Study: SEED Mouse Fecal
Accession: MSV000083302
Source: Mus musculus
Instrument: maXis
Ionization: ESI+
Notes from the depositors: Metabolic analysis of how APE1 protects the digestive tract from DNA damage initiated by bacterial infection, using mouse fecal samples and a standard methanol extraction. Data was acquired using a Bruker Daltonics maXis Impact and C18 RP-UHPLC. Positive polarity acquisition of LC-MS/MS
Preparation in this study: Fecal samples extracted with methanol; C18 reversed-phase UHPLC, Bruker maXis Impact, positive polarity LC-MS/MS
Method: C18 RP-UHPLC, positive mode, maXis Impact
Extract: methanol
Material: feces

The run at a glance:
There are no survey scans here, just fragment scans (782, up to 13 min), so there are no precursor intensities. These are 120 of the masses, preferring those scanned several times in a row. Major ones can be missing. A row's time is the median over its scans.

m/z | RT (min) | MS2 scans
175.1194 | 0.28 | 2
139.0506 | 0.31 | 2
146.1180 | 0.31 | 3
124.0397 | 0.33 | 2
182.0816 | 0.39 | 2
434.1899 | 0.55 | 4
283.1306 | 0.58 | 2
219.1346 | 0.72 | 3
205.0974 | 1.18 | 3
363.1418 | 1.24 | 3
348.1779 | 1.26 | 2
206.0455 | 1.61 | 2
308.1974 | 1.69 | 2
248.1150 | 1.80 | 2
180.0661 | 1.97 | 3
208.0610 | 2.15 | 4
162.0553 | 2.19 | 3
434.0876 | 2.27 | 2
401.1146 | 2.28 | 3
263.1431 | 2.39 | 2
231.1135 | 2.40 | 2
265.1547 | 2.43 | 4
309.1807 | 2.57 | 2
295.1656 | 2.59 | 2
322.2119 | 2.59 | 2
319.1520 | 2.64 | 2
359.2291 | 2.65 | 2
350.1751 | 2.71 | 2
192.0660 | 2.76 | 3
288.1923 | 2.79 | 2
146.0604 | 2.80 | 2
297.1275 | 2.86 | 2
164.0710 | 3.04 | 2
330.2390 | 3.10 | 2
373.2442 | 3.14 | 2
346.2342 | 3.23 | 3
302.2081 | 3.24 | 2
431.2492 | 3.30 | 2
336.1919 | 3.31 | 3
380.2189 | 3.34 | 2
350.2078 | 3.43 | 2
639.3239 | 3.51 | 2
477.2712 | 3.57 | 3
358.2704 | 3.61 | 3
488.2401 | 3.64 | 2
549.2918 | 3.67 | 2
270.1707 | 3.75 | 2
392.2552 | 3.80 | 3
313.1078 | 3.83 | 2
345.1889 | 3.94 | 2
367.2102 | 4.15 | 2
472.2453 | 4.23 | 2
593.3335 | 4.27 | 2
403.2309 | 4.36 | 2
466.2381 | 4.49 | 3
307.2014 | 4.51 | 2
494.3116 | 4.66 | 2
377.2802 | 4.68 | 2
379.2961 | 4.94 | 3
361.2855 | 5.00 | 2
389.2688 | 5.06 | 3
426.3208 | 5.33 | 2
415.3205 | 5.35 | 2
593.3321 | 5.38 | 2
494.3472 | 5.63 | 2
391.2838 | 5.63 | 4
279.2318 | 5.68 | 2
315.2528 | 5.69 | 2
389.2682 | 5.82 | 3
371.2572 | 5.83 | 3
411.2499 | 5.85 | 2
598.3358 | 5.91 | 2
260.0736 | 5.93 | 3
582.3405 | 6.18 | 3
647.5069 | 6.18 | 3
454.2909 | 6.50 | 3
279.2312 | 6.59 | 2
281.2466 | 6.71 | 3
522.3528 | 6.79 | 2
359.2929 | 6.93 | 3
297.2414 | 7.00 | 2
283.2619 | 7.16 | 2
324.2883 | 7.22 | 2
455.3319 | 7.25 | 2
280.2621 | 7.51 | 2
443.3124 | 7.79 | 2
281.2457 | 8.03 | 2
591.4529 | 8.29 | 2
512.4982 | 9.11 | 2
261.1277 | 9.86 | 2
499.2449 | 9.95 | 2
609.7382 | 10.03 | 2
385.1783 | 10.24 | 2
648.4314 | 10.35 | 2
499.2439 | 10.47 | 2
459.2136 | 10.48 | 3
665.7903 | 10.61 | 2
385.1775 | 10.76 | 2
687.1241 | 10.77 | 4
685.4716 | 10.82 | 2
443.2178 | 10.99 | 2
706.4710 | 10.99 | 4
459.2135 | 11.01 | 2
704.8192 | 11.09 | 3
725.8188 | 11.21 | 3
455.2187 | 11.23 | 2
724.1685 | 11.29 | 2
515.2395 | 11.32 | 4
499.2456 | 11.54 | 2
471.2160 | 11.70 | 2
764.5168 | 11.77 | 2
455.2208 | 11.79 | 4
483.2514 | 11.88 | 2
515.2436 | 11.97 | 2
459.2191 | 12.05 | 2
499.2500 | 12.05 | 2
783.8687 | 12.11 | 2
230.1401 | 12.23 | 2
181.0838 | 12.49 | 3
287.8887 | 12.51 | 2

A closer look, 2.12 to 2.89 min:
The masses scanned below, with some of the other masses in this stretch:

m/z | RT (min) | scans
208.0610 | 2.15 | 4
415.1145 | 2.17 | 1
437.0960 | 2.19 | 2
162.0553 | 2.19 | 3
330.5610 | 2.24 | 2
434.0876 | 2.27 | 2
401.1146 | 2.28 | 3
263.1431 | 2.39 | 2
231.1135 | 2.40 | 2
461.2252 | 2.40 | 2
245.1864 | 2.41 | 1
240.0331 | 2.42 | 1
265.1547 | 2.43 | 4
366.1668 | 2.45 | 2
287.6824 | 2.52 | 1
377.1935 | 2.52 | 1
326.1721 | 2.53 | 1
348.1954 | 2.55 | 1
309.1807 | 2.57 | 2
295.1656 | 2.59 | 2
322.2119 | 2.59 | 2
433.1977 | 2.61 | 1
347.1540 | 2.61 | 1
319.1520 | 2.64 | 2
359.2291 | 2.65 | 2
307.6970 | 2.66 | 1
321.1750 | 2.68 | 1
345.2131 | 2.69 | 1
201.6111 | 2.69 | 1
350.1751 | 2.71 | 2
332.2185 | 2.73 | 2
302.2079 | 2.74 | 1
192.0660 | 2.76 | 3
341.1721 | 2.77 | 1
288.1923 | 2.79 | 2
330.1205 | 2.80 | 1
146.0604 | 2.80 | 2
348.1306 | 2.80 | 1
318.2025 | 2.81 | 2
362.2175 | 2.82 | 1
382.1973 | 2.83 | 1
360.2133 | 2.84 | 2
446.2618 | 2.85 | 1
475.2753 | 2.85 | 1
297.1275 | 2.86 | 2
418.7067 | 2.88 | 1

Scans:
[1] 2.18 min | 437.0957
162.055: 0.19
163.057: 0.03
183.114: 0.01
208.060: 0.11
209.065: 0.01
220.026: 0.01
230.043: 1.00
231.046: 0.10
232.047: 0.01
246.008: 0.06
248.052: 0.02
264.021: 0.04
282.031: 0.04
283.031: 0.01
Best ion formula, uncertain: C20H18N2NaO8+.

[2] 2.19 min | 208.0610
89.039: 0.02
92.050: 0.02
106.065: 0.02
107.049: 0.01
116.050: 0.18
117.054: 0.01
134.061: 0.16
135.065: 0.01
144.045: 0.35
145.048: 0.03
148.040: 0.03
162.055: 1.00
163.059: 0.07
Mass differences fit CH2O2 to 162.055, CH2O2 + H2O to 144.045, C2H2O3 to 134.061. Ion formula C10H10NO4+; adduct and structure open. Class: Indoles and derivatives. A better scan would help confirm this.

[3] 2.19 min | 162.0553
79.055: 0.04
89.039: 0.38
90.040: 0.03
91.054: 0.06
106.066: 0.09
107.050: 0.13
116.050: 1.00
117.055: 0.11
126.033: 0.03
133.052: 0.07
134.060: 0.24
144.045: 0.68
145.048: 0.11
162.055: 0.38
Fragments: 144.045 C9H6NO+, 116.050 C8H6N+, 89.039 C7H5+. Ion formula C9H8NO2+; adduct and structure open. Class: Quinolines and derivatives.

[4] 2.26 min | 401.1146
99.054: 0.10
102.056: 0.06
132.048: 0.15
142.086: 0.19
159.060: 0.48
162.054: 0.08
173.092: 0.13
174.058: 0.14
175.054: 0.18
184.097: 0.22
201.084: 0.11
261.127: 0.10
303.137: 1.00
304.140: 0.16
Mass differences fit H3PO4 to 303.137. Assigned ions: 303.137 C13H23N2O4S+, 184.097 C9H14NO3+, 159.060 C6H11N2OS+, 142.086 C7H12NO2+. [M+H]+ of C13H25N2O8PS; best candidate, uncertain: S-acetylphosphopantotheine, CC(=O)SCCNC(=O)CCNC(=O)C(O)C(C)(C)COP(=O)(O)O. Class: Carboxylic acids and derivatives.
Possible structures for C13H25N2O8PS [M+H]+ (probability):
  S-acetylphosphopantotheine, CC(=O)SCCNC(=O)CCNC(=O)C(O)C(C)(C)COP(=O)(O)O, p=66%
  not listed, p=34%

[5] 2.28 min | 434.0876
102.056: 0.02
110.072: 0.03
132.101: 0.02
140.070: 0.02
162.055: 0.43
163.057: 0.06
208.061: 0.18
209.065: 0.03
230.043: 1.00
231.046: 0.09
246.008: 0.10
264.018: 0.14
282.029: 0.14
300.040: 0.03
Formula candidates: C15H20N3O10S+, score 0.24. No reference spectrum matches.

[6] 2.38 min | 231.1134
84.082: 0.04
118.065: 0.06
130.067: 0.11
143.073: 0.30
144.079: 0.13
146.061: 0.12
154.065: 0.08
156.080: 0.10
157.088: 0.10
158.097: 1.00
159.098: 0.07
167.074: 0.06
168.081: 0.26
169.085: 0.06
Assigned ions: 168.081 C12H10N+, 158.097 C11H12N+, 156.080 C11H10N+, 154.065 C11H8N+, 146.061 C9H8NO+, 130.067 C9H8N+. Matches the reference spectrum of Tetrahydroharman-3-carboxylic acid. Formula C13H14N2O2, ion [M+H]+, structure CC1NC(C(=O)O)Cc2c1[nH]c1ccccc21. (Harmala alkaloids)

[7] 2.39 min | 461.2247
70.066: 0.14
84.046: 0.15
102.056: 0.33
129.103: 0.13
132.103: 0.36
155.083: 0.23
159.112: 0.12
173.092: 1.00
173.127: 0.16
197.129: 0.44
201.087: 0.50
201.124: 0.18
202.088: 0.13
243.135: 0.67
Peaks explained: 243.135 C11H19N2O4+, 173.092 C7H13N2O3+. Ion C19H33N4O9+, likely [M+H]+ of C19H32N4O9; structure open. Class: Polypeptides.

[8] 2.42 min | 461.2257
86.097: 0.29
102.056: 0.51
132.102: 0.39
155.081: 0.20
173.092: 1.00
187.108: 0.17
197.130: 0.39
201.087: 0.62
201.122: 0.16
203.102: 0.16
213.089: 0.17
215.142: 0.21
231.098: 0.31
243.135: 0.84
Ion C19H33N4O9+, likely [M+H]+ of C19H32N4O9; structure open. Class: Polypeptides.

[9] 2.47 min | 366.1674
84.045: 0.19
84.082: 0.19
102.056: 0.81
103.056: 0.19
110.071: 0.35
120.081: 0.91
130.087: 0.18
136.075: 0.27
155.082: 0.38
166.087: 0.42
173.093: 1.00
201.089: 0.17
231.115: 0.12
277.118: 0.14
Fragment formulas: 173.093 C7H13N2O3+, 166.087 C9H12NO2+, 155.082 C7H11N2O2+, 120.081 C8H10N+, 110.071 C5H8N3+, 102.056 C4H8NO2+. Tentatively Glu-Ala-Phe, CC(NC(=O)C(N)CCC(=O)O)C(=O)NC(Cc1ccccc1)C(=O)O or a related isomer (C17H23N3O6, [M+H]+).
Possible structures for C17H23N3O6 [M+H]+ (probability):
  Glu-Ala-Phe, CC(NC(=O)C(N)CCC(=O)O)C(=O)NC(Cc1ccccc1)C(=O)O, p=18%
  Ala-Glu-Phe, CC(N)C(=O)NC(CCC(=O)O)C(=O)NC(Cc1ccccc1)C(=O)O, p=9%
  not listed, p=73%

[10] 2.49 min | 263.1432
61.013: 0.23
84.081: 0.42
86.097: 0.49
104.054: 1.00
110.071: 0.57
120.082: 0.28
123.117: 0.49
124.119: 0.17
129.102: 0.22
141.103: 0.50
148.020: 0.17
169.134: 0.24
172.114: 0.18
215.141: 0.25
Mass differences fit CH4S to 215.141. Ion C11H23N2O3S+, likely [M+H]+ of C11H22N2O3S; structure open. Class: Carboxylic acids and derivatives. A better scan would help confirm this.
Possible structures for C11H22N2O3S [M+H]+ (probability):
  methionylisoleucine, CCC(C)C(NC(=O)C(N)CCSC)C(=O)O, p=29%
  Met-Leu, CSCCC(N)C(=O)NC(CC(C)C)C(=O)O, p=3%
  not listed, p=68%

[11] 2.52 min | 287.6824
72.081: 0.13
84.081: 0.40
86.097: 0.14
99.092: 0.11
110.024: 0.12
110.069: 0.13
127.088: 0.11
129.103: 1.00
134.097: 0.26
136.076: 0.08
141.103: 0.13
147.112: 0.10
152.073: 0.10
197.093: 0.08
Fragments with one fitting formula: 86.097 C5H12N+, 84.081 C5H10N+, 72.081 C4H10N+. Commonly read as 84.081 (lysine or pipecolate immonium), though other structures fit. No confident formula. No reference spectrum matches.

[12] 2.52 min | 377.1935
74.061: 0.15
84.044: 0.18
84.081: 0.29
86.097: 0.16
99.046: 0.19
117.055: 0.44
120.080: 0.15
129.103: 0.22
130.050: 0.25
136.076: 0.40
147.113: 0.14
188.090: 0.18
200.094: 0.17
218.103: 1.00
Ion C16H29N2O8+, likely [M+H]+ of C16H28N2O8; structure open. A better scan would help confirm this.

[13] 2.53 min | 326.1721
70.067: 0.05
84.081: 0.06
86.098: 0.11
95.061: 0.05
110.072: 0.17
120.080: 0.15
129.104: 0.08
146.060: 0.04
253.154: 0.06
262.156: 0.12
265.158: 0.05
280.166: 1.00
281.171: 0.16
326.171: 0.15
Mass differences fit CH2O2 to 280.166, CH2O2 + H2O to 262.156. Assigned ions: 280.166 C14H22N3O3+, 120.080 C8H10N+, 110.072 C5H8N3+. Ion C15H24N3O5+, likely [M+H]+ of C15H23N3O5; structure open. Class: Carboxylic acids and derivatives.
Possible structures for C15H23N3O5 [M+H]+ (probability):
  O=C(O)CCCCCCCC(=O)NC(Cc1cnc[nH]1)C(=O)O (in silico), p=18%
  not listed, p=82%

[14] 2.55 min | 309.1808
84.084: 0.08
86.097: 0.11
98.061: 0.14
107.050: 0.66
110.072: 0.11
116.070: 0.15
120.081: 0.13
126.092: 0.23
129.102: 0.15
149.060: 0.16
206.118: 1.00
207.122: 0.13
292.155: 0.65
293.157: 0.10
Peaks explained: 292.155 C16H22NO4+, 206.118 C12H16NO2+, 126.092 C7H12NO+, 107.050 C7H7O+. Ion formula C16H25N2O4+; adduct and structure open.
Possible structures for C16H24N2O4 [M+H]+ (probability):
  NCCCN(CCCC(=O)O)C(=O)CCc1ccc(O)cc1 (in silico), p=15%
  not listed, p=85%

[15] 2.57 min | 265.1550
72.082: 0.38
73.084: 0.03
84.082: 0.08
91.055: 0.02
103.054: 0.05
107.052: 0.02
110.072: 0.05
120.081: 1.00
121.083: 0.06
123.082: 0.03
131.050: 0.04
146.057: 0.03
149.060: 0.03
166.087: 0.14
Fragments: 166.087 C9H12NO2+, 120.081 C8H10N+, 72.082 C4H10N+. Ion C14H21N2O3+, likely [M+H]+ of C14H20N2O3; structure open. Class: Carboxylic acids and derivatives.
Possible structures for C14H20N2O3 [M+H]+ (probability):
  Valylphenylalanine, CC(C)C(N)C(=O)NC(Cc1ccccc1)C(=O)O, p=10%
  not listed, p=90%

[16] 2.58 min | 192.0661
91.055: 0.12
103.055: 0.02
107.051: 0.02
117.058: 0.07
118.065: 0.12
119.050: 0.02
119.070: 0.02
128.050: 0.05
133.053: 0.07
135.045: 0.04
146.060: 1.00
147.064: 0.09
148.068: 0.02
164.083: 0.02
Assigned product ions: 146.060 C9H8NO+, 128.050 C9H6N+, 119.050 C8H7O+, 118.065 C8H8N+, 91.055 C7H7+. [M+H]+, C10H9NO3, O=C(O)Cc1c[nH]c2ccc(O)cc12, 5-hydroxyindole-3-acetic acid [level 2]. Compound class: Indoles and derivatives.

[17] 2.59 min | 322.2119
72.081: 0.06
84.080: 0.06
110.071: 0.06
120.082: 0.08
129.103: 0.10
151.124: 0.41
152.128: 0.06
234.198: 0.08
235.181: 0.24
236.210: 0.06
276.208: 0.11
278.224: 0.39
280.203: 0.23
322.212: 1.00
Mass differences fit C2H2O to 280.203, CO2 to 278.224, CH2O2 to 276.208, C3H2O3 to 236.210. Best ion formula, uncertain: C17H28N3O3+. A better scan would help confirm this.

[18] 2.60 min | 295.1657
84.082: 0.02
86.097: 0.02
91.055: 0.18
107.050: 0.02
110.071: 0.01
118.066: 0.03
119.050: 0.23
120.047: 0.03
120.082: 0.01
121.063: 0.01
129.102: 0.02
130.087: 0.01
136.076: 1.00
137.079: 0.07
Characteristic ions: 136.076 tyrosine immonium, 91.055 benzyl/tropylium, 86.097 leucine/isoleucine immonium. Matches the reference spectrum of H-Tyr-Leu-OH. Formula C15H22N2O4, ion [M+H]+, structure CC(C)CC(NC(=O)C(N)Cc1ccc(O)cc1)C(=O)O. Ambiguous: H-Tyr-Ile-OH (CCC(C)C(NC(=O)C(N)Cc1ccc(O)cc1)C(=O)O) fits too. Belongs to Organic acids and derivatives > Carboxylic acids and derivatives.

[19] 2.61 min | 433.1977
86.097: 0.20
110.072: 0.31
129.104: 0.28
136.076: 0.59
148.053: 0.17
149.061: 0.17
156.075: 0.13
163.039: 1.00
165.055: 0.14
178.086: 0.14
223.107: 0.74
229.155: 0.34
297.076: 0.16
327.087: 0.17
Fragments with one fitting formula: 86.097 C5H12N+. Commonly read as 86.097 (leucine or isoleucine immonium), though other structures fit. No confident formula. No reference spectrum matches.

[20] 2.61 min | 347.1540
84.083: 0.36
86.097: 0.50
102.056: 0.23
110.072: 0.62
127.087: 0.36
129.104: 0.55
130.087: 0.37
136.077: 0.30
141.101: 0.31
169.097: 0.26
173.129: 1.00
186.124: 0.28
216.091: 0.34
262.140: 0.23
Fragments with one fitting formula: 129.104 C6H13N2O+, 102.056 C4H8NO2+, 86.097 C5H12N+. Commonly read as 86.097 (leucine or isoleucine immonium), though other structures fit. Formula candidates: C17H23N4O2S+, score 0.18. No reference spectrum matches.

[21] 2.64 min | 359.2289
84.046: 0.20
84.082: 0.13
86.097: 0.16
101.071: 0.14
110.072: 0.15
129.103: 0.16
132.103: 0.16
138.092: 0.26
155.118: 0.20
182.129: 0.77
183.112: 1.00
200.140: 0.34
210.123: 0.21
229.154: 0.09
Fragment formulas: 200.140 C9H18N3O2+, 183.112 C9H15N2O2+, 182.129 C9H16N3O+. Tentatively Gln-Val-Leu, CC(C)CC(NC(=O)C(NC(=O)C(N)CCC(N)=O)C(C)C)C(=O)O or a related isomer (C16H30N4O5, [M+H]+).
Possible structures for C16H30N4O5 [M+H]+ (probability):
  Gln-Val-Leu, CC(C)CC(NC(=O)C(NC(=O)C(N)CCC(N)=O)C(C)C)C(=O)O, p=37%
  Gln-Val-Ile, CCC(C)C(NC(=O)C(NC(=O)C(N)CCC(N)=O)C(C)C)C(=O)O, p=11%
  not listed, p=52%

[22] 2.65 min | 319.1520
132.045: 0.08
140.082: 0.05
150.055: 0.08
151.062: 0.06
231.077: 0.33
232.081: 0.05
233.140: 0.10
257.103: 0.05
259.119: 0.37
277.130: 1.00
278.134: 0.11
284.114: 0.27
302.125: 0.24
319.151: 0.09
Mass differences fit NH3 to 302.125, H2O + NH3 to 284.114. Best ion formula, uncertain: C14H19N6O3+. A better scan would help confirm this.

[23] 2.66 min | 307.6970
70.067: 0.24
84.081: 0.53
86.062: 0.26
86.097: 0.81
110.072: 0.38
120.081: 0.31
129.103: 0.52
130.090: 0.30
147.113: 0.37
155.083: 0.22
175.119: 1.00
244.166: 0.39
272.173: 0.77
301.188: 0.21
Fragments with one fitting formula: 86.097 C5H12N+, 86.062 C4H8NO+, 84.081 C5H10N+, 70.067 C4H8N+. Commonly read as 86.097 (leucine or isoleucine immonium), 84.081 (lysine or pipecolate immonium), 70.067 (proline immonium), though other structures fit. No confident formula. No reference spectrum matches.

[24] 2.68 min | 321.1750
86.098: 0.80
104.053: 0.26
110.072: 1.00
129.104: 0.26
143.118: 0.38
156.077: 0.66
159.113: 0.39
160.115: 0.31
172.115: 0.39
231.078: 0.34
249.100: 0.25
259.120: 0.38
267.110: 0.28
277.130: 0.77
Fragments with one fitting formula: 86.098 C5H12N+. Commonly read as 86.098 (leucine or isoleucine immonium), though other structures fit. No confident formula. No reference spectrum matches.

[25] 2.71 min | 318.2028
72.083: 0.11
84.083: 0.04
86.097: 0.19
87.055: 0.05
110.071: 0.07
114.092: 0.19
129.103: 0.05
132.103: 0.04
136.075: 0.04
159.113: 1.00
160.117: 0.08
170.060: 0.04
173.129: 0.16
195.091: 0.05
Peaks explained: 159.113 C7H15N2O2+, 86.097 C5H12N+. Ion C14H28N3O5+, likely [M+H]+ of C14H27N3O5; structure open. Class: Carboxylic acids and derivatives.
Possible structures for C14H27N3O5 [M+H]+ (probability):
  Ser-Val-Leu, CC(C)CC(NC(=O)C(NC(=O)C(N)CO)C(C)C)C(=O)O, p=14%
  Ser-Val-Ile, CCC(C)C(NC(=O)C(NC(=O)C(N)CO)C(C)C)C(=O)O, p=7%
  not listed, p=79%

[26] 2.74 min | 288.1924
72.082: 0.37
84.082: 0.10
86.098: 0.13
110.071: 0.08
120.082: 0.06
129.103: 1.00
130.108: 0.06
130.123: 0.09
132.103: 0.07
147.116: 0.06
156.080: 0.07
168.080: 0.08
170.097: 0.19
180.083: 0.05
Assigned ions: 170.097 C12H12N+, 129.103 C6H13N2O+, 86.098 C5H12N+, 72.082 C4H10N+. Ion C13H26N3O4+, likely [M+H]+ of C13H25N3O4; structure open.

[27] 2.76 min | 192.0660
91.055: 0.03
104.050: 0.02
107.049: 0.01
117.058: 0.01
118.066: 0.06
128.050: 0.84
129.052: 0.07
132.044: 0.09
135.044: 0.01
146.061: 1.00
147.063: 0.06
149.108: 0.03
Assigned ions: 146.061 C9H8NO+, 128.050 C9H6N+. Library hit: (2-oxo-2,3-dihydro-1H-indol-3-yl)acetic acid; C10H9NO3; [M+H]+; O=C(O)CC1C(=O)Nc2ccccc21. Could also be 2-oxo-1,2,3,4-tetrahydroquinoline-4-carboxylic acid (O=C1CC(C(=O)O)c2ccccc2N1). Class: Organoheterocyclic compounds / Indoles and derivatives.

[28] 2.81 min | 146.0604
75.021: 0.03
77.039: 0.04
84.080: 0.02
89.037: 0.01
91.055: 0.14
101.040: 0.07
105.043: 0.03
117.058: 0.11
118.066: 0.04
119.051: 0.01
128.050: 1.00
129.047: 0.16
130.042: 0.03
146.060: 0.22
Fragments: 128.050 C9H6N+, 91.055 C7H7+. Ion formula C9H8NO+; adduct and structure open. Class: Isoquinolines and derivatives.

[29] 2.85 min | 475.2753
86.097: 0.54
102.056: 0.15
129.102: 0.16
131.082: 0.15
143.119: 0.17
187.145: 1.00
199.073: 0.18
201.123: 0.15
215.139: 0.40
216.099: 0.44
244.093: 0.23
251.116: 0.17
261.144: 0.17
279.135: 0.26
Fragments with one fitting formula: 102.056 C4H8NO2+, 86.097 C5H12N+. Commonly read as 86.097 (leucine or isoleucine immonium), though other structures fit. No confident formula. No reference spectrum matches.

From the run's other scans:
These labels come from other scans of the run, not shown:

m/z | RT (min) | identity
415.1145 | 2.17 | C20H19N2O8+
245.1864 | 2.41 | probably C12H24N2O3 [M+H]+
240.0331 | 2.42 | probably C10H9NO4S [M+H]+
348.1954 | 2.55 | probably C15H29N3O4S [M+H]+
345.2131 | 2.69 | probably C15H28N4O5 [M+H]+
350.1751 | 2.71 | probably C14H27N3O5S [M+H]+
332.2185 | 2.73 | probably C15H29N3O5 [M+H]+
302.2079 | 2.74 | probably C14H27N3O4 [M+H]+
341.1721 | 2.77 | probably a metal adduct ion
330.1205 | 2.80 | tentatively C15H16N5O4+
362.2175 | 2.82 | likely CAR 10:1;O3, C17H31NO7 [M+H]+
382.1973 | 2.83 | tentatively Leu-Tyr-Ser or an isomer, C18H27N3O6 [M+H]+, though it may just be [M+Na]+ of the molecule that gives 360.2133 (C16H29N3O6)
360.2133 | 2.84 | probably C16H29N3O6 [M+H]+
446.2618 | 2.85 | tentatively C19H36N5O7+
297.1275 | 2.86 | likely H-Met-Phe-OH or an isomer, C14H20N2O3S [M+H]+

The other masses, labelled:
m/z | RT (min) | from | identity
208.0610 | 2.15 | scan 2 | probably C10H10NO4+
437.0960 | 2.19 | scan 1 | tentatively C20H18N2NaO8+
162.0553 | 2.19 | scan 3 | C9H8NO2+
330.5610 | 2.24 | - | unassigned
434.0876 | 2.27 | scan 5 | unassigned
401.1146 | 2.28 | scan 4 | tentatively S-acetylphosphopantotheine, C13H25N2O8PS [M+H]+
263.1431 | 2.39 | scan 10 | probably C11H22N2O3S [M+H]+
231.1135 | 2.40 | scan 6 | putatively Tetrahydroharman-3-carboxylic acid, C13H14N2O2 [M+H]+
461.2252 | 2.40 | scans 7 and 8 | probably C19H32N4O9 [M+H]+
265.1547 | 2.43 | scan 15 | probably C14H20N2O3 [M+H]+
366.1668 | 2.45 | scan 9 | tentatively Glu-Ala-Phe or an isomer, C17H23N3O6 [M+H]+
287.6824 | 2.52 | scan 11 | unassigned
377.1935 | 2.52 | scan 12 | probably C16H28N2O8 [M+H]+
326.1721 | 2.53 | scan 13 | probably C15H23N3O5 [M+H]+
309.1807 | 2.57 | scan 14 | C16H25N2O4+
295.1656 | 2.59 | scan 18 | putatively H-Tyr-Leu-OH or an isomer, C15H22N2O4 [M+H]+
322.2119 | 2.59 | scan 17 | tentatively C17H28N3O3+
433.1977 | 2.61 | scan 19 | unassigned
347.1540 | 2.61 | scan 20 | unassigned
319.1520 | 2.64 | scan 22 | tentatively C14H19N6O3+
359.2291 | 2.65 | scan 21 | tentatively Gln-Val-Leu or an isomer, C16H30N4O5 [M+H]+
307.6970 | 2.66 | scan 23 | unassigned
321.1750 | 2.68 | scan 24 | unassigned
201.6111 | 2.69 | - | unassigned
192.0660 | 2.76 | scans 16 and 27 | putatively 5-hydroxyindole-3-acetic acid, C10H9NO3 [M+H]+
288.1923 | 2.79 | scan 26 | probably C13H25N3O4 [M+H]+
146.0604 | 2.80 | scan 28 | C9H8NO+
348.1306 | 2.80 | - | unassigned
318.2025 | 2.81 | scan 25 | probably C14H27N3O5 [M+H]+
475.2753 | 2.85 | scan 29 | unassigned
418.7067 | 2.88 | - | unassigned